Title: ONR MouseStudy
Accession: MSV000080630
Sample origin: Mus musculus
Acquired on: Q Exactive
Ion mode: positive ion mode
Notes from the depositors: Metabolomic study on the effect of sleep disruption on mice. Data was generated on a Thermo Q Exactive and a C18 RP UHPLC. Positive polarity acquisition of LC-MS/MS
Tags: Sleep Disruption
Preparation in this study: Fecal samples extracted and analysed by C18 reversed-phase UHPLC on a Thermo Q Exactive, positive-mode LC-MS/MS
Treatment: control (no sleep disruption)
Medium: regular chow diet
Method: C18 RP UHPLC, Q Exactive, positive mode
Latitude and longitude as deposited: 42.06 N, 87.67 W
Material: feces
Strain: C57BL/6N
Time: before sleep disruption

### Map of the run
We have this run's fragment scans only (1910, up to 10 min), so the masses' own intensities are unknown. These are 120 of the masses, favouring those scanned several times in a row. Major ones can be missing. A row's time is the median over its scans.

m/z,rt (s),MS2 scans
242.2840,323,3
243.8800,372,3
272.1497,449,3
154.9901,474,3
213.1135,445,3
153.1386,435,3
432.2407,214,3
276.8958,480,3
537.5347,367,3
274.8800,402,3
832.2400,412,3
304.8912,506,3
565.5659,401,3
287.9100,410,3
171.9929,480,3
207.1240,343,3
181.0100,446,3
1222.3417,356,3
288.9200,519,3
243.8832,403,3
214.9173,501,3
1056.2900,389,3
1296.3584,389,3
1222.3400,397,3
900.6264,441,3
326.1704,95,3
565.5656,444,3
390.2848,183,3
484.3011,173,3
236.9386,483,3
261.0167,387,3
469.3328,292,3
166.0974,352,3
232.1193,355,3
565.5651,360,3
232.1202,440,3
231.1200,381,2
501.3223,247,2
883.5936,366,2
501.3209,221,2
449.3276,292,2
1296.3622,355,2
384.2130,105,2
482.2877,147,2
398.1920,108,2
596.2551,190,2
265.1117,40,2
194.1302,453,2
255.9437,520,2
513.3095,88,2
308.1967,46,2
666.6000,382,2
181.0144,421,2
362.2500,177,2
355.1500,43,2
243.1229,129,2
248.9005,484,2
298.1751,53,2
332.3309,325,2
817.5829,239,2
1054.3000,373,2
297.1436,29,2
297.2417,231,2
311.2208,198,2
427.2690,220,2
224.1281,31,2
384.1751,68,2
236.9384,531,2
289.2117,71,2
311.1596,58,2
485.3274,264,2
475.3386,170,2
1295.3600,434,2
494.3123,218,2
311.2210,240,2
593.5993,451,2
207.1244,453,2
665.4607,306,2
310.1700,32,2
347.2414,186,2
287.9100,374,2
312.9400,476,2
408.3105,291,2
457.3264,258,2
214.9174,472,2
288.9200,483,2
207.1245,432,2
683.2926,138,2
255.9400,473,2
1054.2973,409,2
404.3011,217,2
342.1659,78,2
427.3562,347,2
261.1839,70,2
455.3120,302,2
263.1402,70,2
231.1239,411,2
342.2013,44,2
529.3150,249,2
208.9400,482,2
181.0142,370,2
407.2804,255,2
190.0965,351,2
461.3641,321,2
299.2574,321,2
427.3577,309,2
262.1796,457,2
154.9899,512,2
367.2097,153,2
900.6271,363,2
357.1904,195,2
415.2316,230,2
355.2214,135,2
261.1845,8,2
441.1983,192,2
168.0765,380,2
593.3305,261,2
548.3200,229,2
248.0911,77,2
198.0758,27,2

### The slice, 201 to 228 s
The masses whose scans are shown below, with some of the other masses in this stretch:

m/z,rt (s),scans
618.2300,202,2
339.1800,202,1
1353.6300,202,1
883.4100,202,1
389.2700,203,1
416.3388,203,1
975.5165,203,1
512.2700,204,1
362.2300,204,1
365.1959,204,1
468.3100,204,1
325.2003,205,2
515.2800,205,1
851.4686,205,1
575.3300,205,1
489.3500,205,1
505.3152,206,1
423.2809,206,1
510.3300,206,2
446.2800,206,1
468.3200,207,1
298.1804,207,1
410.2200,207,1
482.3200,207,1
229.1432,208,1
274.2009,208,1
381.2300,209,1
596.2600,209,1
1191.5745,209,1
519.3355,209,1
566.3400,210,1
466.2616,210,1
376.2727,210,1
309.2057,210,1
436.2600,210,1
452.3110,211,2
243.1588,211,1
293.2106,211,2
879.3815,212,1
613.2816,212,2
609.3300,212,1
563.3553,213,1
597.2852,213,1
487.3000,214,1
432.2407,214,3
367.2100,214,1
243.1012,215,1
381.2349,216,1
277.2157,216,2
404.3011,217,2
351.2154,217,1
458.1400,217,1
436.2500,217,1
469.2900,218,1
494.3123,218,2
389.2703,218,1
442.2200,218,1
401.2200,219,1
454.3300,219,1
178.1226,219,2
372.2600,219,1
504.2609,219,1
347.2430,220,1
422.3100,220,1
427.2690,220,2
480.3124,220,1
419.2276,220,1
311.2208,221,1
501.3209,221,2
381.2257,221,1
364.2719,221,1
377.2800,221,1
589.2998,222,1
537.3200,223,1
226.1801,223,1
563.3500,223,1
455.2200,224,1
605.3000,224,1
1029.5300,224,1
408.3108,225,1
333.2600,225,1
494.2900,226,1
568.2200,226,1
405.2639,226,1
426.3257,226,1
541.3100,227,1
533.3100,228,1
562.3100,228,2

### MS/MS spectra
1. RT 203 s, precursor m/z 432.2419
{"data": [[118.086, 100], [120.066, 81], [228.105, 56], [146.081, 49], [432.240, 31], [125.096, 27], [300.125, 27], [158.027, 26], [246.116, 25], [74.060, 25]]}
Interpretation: Ion formula probably C21H38NO6S+. A better scan would help confirm this. (p = 0.75)

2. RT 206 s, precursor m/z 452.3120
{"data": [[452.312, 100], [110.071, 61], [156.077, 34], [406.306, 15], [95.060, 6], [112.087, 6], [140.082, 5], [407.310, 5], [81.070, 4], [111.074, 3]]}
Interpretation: Fragment formulas: 406.306 C23H40N3O3+, 156.077 C6H10N3O2+, 110.071 C5H8N3+. Likely formula C24H41N3O5 ([M+H]+, ion C24H42N3O5+). (p = 0.89).
Candidates for C24H41N3O5 [M+H]+, with the chance of each:
- O=C(O)CCCCCCCCCCCCCCCCC(=O)NC(Cc1cnc[nH]1)C(=O)O (in silico) 0.09
- O=C(CCCCCCCC1OC1CCCCCCCCO)NC(Cc1cnc[nH]1)C(=O)O (in silico) 0.05
- not listed 0.86

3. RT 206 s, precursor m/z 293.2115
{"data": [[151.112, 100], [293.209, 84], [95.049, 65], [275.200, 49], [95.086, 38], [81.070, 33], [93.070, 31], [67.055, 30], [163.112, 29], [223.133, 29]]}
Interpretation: Formula only (level 4): ion C18H29O3+; adduct uncertain.

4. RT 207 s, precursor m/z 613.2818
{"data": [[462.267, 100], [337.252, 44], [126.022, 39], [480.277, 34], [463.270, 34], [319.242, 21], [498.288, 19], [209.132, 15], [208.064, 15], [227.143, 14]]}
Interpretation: Assigned product ions: 498.288 C23H48NO6S2+, 126.022 C2H8NO3S+. [M+NH4]+ of C26H45NO10S2; a weak lead is 3-Sulfocholyltaurine, CC(CCC(=O)NCCS(=O)(=O)O)C1CCC2C3C(O)CC4CC(OS(=O)(=O)O)CCC4(C)C3CC(O)C12C or something close to it. (p = 0.52). Likely class: Steroids and steroid derivatives.
Candidates for C26H45NO10S2 [M+NH4]+, with the chance of each:
- 3-Sulfocholyltaurine, CC(CCC(=O)NCCS(=O)(=O)O)C1CCC2C3C(O)CC4CC(OS(=O)(=O)O)CCC4(C)C3CC(O)C12C 0.28
- CC(CCC(=O)NCCS(=O)(=O)O)C1CCC2C3C(OS(=O)(=O)O)CC4CC(O)CCC4(C)C3CC(O)C12C 0.14
- CC(CCC(=O)NCCS(=O)(=O)O)C1CCC2C3C(O)CC4CC(O)CCC4(C)C3CC(OS(=O)(=O)O)C12C (in silico) 0.03
- not listed 0.55

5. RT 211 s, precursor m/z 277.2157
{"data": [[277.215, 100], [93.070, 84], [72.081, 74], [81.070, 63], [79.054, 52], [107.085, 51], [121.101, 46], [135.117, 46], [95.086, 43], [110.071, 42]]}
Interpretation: Small ions: 107.085 C8H11+, 93.070 C7H9+, 81.070 C6H9+, 79.054 C6H7+, 72.081 C4H10N+.

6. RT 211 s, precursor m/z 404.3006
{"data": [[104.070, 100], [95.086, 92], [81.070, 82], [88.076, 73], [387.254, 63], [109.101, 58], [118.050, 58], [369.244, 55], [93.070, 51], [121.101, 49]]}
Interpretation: Ion formula probably C21H42NO6+. A better scan would help confirm this. (p = 0.74)

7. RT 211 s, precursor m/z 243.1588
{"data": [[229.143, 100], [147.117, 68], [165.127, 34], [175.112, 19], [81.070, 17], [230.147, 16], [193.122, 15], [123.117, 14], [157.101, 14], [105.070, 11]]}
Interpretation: Assigned product ions: 229.143 C12H21O4+, 147.117 C11H15+. A weak lead: FA 12:2;O2 methyl ester, C13H22O4, [M+H]+. (p = 0.54)

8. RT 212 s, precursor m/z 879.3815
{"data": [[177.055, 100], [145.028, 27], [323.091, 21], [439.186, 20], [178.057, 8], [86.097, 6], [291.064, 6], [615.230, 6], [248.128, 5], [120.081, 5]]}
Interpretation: Small ions: 120.081 C8H10N+, 86.097 C5H12N+.

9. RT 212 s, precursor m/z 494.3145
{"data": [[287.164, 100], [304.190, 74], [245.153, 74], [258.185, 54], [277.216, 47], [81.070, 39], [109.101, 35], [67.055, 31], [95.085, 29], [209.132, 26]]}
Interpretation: Ion formula probably C27H44NO7+. A better scan would help confirm this. (p = 0.77)

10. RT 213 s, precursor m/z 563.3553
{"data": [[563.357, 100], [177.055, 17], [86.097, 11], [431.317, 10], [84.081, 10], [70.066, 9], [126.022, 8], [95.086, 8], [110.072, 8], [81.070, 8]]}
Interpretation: Mass differences fit C5H8O4 to 431.317. Small ions: 95.086 C7H11+, 86.097 C5H12N+, 84.081 C5H10N+, 81.070 C6H9+, 70.066 C4H8N+.

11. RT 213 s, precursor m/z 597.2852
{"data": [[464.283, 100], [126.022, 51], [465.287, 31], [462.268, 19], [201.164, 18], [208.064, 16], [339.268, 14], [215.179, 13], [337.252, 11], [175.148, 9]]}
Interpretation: Assigned product ions: 208.064 C7H14NO4S+, 201.164 C15H21+, 126.022 C2H8NO3S+. [M+NH4]+ of C26H45NO9S2; a weak lead is Taurochenodeoxycholic acid 3-sulfate, CC(CCC(=O)NCCS(=O)(=O)O)C1CCC2C3C(O)CC4CC(OS(=O)(=O)O)CCC4(C)C3CCC12C or something close to it. (p = 0.58).
Candidates for C26H45NO9S2 [M+NH4]+, with the chance of each:
- Taurochenodeoxycholic acid 3-sulfate, CC(CCC(=O)NCCS(=O)(=O)O)C1CCC2C3C(O)CC4CC(OS(=O)(=O)O)CCC4(C)C3CCC12C 0.18
- Taurochenodeoxycholic acid 7-sulfate, CC(CCC(=O)NCCS(=O)(=O)O)C1CCC2C3C(OS(=O)(=O)O)CC4CC(O)CCC4(C)C3CCC12C 0.04
- not listed 0.78

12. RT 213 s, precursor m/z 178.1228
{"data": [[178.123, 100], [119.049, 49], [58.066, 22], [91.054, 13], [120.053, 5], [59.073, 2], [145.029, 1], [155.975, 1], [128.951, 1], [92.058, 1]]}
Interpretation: Peaks explained: 119.049 C8H7O+, 91.054 C7H7+, 58.066 C3H8N+. Ion formula C11H16NO+; adduct and structure open. (p = 1.00).
Candidates for C11H16NO [M]+, with the chance of each:
- (3-formylphenyl)methyl-trimethylazanium, C[N+](C)(C)Cc1cccc(C=O)c1 0.34
- (2-formylphenyl)methyl-trimethylazanium, C[N+](C)(C)Cc1ccccc1C=O 0.27
- trimethyl(phenacyl)azanium, C[N+](C)(C)CC(=O)c1ccccc1 0.16
- (4-formylphenyl)methyl-trimethylazanium, C[N+](C)(C)Cc1ccc(C=O)cc1 0.04
- not listed 0.19

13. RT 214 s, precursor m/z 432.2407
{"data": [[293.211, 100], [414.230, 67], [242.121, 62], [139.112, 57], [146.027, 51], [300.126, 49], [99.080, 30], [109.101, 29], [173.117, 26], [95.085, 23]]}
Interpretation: Mass differences fit H2O to 414.230. Ion formula probably C21H38NO6S+. A better scan would help confirm this. (p = 0.63)

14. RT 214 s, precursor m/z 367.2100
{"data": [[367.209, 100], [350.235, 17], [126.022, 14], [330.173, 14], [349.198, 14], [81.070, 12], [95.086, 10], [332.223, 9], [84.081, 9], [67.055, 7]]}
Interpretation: Small ions: 95.086 C7H11+, 84.081 C5H10N+, 81.070 C6H9+, 67.055 C5H7+.

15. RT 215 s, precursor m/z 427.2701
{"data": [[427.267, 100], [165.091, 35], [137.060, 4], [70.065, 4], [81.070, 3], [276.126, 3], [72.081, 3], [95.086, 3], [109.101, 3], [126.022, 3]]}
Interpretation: Small ions: 109.101 C8H13+, 95.086 C7H11+, 81.070 C6H9+, 72.081 C4H10N+, 70.065 C4H8N+. Formula candidates: C24H35N4O3+ 0.08.

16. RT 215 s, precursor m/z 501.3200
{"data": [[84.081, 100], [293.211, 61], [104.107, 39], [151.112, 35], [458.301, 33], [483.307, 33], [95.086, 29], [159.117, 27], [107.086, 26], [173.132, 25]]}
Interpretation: Small ions: 159.117 C12H15+, 107.086 C8H11+, 104.107 C5H14NO+, 95.086 C7H11+, 84.081 C5H10N+. Formula candidates: C25H45N2O8+ 0.09.

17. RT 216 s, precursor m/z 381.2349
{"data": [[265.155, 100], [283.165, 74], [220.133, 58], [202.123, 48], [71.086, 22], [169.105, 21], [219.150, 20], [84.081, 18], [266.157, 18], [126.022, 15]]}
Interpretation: Small ions: 84.081 C5H10N+, 71.086 C5H11+. Formula candidates: C20H33N2O5+ 0.17.

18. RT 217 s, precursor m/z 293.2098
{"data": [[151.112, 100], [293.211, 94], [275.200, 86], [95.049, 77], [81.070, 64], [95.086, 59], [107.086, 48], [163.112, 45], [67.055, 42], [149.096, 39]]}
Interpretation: Assigned ions: 275.200 C18H27O2+, 151.112 C10H15O+, 107.086 C8H11+, 95.086 C7H11+, 95.049 C6H7O+, 81.070 C6H9+. Formula only (level 4): ion C18H29O3+; adduct uncertain.

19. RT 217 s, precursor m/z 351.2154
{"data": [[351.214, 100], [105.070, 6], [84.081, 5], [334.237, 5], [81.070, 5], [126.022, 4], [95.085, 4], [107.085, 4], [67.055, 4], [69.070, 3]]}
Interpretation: Small ions: 107.085 C8H11+, 105.070 C8H9+, 95.085 C7H11+, 84.081 C5H10N+, 81.070 C6H9+.

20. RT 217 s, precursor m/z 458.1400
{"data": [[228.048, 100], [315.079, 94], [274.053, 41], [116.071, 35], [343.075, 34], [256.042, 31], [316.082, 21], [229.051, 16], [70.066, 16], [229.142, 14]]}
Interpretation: Small ions: 116.071 C5H10NO2+, 70.066 C4H8N+. Formula candidates: C18H24N3O11+ 0.34.

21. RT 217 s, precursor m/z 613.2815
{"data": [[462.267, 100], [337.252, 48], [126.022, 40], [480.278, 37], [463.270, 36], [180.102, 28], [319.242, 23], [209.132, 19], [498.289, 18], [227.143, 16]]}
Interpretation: Assigned product ions: 498.289 C23H48NO6S2+, 180.102 C10H14NO2+, 126.022 C2H8NO3S+. [M+NH4]+ of C26H45NO10S2; a weak lead is 3-Sulfocholyltaurine, CC(CCC(=O)NCCS(=O)(=O)O)C1CCC2C3C(O)CC4CC(OS(=O)(=O)O)CCC4(C)C3CC(O)C12C or something close to it. (p = 0.52).
Candidates for C26H45NO10S2 [M+NH4]+, with the chance of each:
- 3-Sulfocholyltaurine, CC(CCC(=O)NCCS(=O)(=O)O)C1CCC2C3C(O)CC4CC(OS(=O)(=O)O)CCC4(C)C3CC(O)C12C 0.28
- CC(CCC(=O)NCCS(=O)(=O)O)C1CCC2C3C(OS(=O)(=O)O)CC4CC(O)CCC4(C)C3CC(O)C12C 0.14
- CC(CCC(=O)NCCS(=O)(=O)O)C1CCC2C3C(O)CC4CC(O)CCC4(C)C3CC(OS(=O)(=O)O)C12C (in silico) 0.03
- not listed 0.55

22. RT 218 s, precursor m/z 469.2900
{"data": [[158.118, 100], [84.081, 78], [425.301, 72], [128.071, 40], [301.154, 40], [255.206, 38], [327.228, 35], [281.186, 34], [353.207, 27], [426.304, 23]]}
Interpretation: Mass differences fit CO2 to 425.301. Small ions: 84.081 C5H10N+. Formula candidates: C24H41N2O7+ 0.15.

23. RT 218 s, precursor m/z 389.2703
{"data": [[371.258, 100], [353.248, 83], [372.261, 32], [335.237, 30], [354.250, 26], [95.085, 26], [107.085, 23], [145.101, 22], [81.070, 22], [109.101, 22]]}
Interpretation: Mass differences fit H2O to 371.258, 2 H2O to 353.248, 3 H2O to 335.237. Small ions: 145.101 C11H13+, 109.101 C8H13+, 107.085 C8H11+, 95.085 C7H11+, 81.070 C6H9+.

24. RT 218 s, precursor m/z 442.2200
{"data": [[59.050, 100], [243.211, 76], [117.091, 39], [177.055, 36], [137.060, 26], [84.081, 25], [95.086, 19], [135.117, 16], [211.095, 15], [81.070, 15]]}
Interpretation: Small ions: 135.117 C10H15+, 95.086 C7H11+, 84.081 C5H10N+, 81.070 C6H9+, 59.050 C3H7O+.

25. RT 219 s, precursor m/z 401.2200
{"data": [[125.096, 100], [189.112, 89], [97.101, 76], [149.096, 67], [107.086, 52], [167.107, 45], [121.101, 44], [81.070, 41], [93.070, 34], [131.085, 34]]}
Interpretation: Likely formula C20H32O8 ([M+H]+, ion C20H33O8+). A better scan would help confirm this. (p = 0.80)

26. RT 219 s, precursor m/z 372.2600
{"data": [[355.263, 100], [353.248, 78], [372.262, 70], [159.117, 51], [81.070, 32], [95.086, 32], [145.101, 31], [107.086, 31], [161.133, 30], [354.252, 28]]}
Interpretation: Ion formula C24H35O3+; adduct and structure open. The selected precursor is its M+1 isotope peak. (p = 0.93)

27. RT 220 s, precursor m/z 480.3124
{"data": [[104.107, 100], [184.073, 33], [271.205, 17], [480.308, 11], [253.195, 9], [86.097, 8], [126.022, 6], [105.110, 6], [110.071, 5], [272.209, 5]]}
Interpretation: Assigned product ions: 253.195 C19H25+, 184.073 C5H15NO4P+, 104.107 C5H14NO+, 86.097 C5H12N+. A weak lead: LPC 15:1, C23H46NO7P, [M+H]+. (p = 0.71)

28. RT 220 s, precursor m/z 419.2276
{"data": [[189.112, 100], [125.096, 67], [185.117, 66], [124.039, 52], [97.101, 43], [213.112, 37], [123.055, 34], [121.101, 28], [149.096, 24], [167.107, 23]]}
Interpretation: Ion formula probably C20H35O9+. This ion alone may not settle the call. (p = 0.86)

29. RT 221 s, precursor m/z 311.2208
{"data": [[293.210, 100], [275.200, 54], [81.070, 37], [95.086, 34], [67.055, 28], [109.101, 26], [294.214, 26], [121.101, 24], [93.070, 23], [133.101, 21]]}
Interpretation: Assigned product ions: 293.210 C18H29O3+, 275.200 C18H27O2+, 109.101 C8H13+, 95.086 C7H11+, 81.070 C6H9+, 67.055 C5H7+. Ion formula C18H31O4+; adduct and structure open. (p = 1.00)

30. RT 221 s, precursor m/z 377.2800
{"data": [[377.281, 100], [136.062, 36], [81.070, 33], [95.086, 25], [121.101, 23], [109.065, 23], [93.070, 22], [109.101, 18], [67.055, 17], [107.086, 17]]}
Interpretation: Ion formula probably C22H37N2O3+. (p = 0.55)

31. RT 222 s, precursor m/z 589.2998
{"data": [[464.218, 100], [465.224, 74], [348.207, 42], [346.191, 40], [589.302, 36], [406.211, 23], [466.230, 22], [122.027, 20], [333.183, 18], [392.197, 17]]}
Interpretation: Likely formula C33H40N4O6 ([M+H]+, ion C33H41N4O6+). (p = 0.81).
Candidates for C33H40N4O6 [M+H]+, with the chance of each:
- CC=C1C(=CC2=NC(=Cc3[nH]c(CC4NC(=O)C(CC)=C4C)c(C)c3CCC(=O)O)C(CCC(=O)O)=C2C)NC(=O)C1C (in silico) 0.10
- not listed 0.90

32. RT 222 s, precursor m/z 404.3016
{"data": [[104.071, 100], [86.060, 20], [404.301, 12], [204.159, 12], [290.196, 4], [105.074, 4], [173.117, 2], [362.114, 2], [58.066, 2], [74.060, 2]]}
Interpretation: Ion formula probably C21H42NO6+. A better scan would help confirm this. (p = 0.69)

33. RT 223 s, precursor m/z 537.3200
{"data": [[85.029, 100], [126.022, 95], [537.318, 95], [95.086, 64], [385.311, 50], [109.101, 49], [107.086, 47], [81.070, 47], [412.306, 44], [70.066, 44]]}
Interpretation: Ion formula probably C25H49N2O8S+. A better scan would help confirm this. (p = 0.73).
Candidates for C25H48N2O8S [M+H]+, with the chance of each:
- C[N+](C)(C)CC(CC(=O)[O-])OC(=O)CCCCCCCCCCCCCCC(=O)NCCS(=O)(=O)O (in silico) 0.14
- not listed 0.86

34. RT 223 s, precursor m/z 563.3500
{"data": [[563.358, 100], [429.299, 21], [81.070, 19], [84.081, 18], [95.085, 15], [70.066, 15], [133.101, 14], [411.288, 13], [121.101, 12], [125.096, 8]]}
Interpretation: Small ions: 133.101 C10H13+, 95.085 C7H11+, 84.081 C5H10N+, 81.070 C6H9+, 70.066 C4H8N+. Formula candidates: C34H47N2O5+ 0.16; C27H51N2O10+ 0.10; C31H51N2O5S+ 0.08.

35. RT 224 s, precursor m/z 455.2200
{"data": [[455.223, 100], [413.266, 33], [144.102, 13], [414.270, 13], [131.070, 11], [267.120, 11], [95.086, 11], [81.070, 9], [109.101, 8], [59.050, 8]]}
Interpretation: Small ions: 109.101 C8H13+, 95.086 C7H11+, 81.070 C6H9+, 59.050 C3H7O+.

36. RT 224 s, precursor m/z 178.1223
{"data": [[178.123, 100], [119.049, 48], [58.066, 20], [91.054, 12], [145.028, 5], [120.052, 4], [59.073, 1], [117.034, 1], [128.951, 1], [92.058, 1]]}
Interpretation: Assigned product ions: 119.049 C8H7O+, 91.054 C7H7+, 58.066 C3H8N+. Ion formula C11H16NO+; adduct and structure open. (p = 1.00).
Candidates for C11H16NO [M]+, with the chance of each:
- (3-formylphenyl)methyl-trimethylazanium, C[N+](C)(C)Cc1cccc(C=O)c1 0.34
- (2-formylphenyl)methyl-trimethylazanium, C[N+](C)(C)Cc1ccccc1C=O 0.27
- trimethyl(phenacyl)azanium, C[N+](C)(C)CC(=O)c1ccccc1 0.16
- (4-formylphenyl)methyl-trimethylazanium, C[N+](C)(C)Cc1ccc(C=O)cc1 0.04
- not listed 0.19

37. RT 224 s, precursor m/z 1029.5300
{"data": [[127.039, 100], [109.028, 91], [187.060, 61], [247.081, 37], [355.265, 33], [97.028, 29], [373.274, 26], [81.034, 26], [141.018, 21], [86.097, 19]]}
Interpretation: Small ions: 86.097 C5H12N+.

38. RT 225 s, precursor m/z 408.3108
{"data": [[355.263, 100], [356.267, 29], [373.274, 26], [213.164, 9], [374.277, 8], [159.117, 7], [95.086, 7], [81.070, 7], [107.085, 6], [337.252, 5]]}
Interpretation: Mass differences fit H2O + NH3 to 373.274. Assigned ions: 373.274 C24H37O3+, 355.263 C24H35O2+. [M+NH4]+ of C24H38O4; a weak lead is 7alpha-hydroxy-3-oxo-5beta-cholan-24-oate, CC(CCC(=O)O)C1CCC2C3C(O)CC4CC(=O)CCC4(C)C3CCC12C or something close to it. (p = 0.69) Likely class: Steroids and steroid derivatives.

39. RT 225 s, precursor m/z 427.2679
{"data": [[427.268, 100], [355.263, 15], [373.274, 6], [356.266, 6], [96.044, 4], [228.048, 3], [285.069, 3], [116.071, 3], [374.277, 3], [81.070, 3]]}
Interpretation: Small ions: 116.071 C5H10NO2+, 81.070 C6H9+.

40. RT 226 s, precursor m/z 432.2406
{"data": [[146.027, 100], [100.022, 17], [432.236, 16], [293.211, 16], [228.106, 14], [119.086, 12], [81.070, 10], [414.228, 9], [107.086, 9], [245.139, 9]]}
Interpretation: Likely formula C21H37NO6S ([M+H]+, ion C21H38NO6S+). A better scan would help confirm this. (p = 0.73)

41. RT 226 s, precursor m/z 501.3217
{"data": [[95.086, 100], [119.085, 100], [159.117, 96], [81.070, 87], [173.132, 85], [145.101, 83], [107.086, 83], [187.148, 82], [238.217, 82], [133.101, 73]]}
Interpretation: Fragment formulas: 159.117 C12H15+, 119.085 C9H11+, 95.086 C7H11+. Ion formula C30H45O6+; adduct and structure open. (p = 1.00)

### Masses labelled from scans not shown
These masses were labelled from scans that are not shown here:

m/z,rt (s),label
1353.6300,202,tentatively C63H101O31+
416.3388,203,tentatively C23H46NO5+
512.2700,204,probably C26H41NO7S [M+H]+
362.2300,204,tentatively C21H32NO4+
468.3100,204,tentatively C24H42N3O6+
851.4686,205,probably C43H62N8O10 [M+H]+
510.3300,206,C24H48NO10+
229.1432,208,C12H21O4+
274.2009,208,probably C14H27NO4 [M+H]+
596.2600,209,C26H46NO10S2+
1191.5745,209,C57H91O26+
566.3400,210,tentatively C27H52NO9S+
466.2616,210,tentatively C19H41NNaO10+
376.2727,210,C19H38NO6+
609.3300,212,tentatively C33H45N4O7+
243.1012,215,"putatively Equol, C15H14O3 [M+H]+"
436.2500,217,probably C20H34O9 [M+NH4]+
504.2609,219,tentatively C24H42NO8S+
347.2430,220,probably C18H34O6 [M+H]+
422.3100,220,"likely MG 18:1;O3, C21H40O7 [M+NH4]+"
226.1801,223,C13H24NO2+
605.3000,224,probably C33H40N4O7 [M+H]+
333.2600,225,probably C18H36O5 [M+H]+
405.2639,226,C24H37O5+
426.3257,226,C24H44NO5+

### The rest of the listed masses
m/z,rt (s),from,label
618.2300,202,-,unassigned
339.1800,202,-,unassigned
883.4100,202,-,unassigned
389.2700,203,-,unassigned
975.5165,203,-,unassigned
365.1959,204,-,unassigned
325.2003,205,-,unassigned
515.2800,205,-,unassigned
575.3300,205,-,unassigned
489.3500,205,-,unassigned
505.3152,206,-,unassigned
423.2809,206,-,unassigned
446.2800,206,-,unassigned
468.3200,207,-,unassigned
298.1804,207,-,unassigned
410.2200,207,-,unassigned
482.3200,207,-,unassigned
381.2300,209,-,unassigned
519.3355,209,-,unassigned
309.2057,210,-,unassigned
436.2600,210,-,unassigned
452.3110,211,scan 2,probably C24H41N3O5 [M+H]+
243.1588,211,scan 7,"tentatively FA 12:2;O2 methyl ester, C13H22O4 [M+H]+"
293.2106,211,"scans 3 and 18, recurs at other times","C18H29O3+ (perhaps background, or a peak's tail)"
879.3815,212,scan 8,unassigned
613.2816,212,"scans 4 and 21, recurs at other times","tentatively 3-Sulfocholyltaurine or an isomer, C26H45NO10S2 [M+NH4]+ (perhaps background, or a peak's tail)"
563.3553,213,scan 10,unassigned
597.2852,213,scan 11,"tentatively Taurochenodeoxycholic acid 3-sulfate or an isomer, C26H45NO9S2 [M+NH4]+"
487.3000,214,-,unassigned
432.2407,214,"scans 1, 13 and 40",probably C21H37NO6S [M+H]+
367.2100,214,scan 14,unassigned
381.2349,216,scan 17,unassigned
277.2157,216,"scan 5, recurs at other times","unassigned (perhaps background, or a peak's tail)"
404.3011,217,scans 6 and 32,tentatively C21H42NO6+
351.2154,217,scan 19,unassigned
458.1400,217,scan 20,unassigned
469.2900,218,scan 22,unassigned
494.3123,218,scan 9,tentatively C27H44NO7+
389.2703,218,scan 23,unassigned
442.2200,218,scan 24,unassigned
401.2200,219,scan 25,probably C20H32O8 [M+H]+
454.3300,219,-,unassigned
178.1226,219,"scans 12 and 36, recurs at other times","C11H16NO+ (perhaps background, or a peak's tail)"
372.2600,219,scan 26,perhaps an isotope peak of C24H35O3+
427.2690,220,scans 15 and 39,unassigned
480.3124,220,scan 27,"tentatively LPC 15:1, C23H46NO7P [M+H]+"
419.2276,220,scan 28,tentatively C20H35O9+
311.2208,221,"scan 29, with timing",probably [M+H-2H2O]+ of the molecule that gives 347.2430 (C18H34O6)
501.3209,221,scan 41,C30H45O6+
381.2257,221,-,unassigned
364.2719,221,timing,probably [M+NH4]+ of the molecule that gives 347.2430 (C18H34O6)
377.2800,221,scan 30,tentatively C22H37N2O3+
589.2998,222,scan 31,probably C33H40N4O6 [M+H]+
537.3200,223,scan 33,tentatively C25H49N2O8S+
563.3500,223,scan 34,unassigned
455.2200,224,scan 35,unassigned
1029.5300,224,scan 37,unassigned
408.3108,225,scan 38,"tentatively 7alpha-hydroxy-3-oxo-5beta-cholan-24-oate or an isomer, C24H38O4 [M+NH4]+"
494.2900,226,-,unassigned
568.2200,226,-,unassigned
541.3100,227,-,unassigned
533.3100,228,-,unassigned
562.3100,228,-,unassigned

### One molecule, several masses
- At 220 s, 3 masses probably come from one molecule, C18H34O6: 347.2430 [M+H]+, 364.2719 [M+NH4]+ and 311.2208 [M+H-2H2O]+.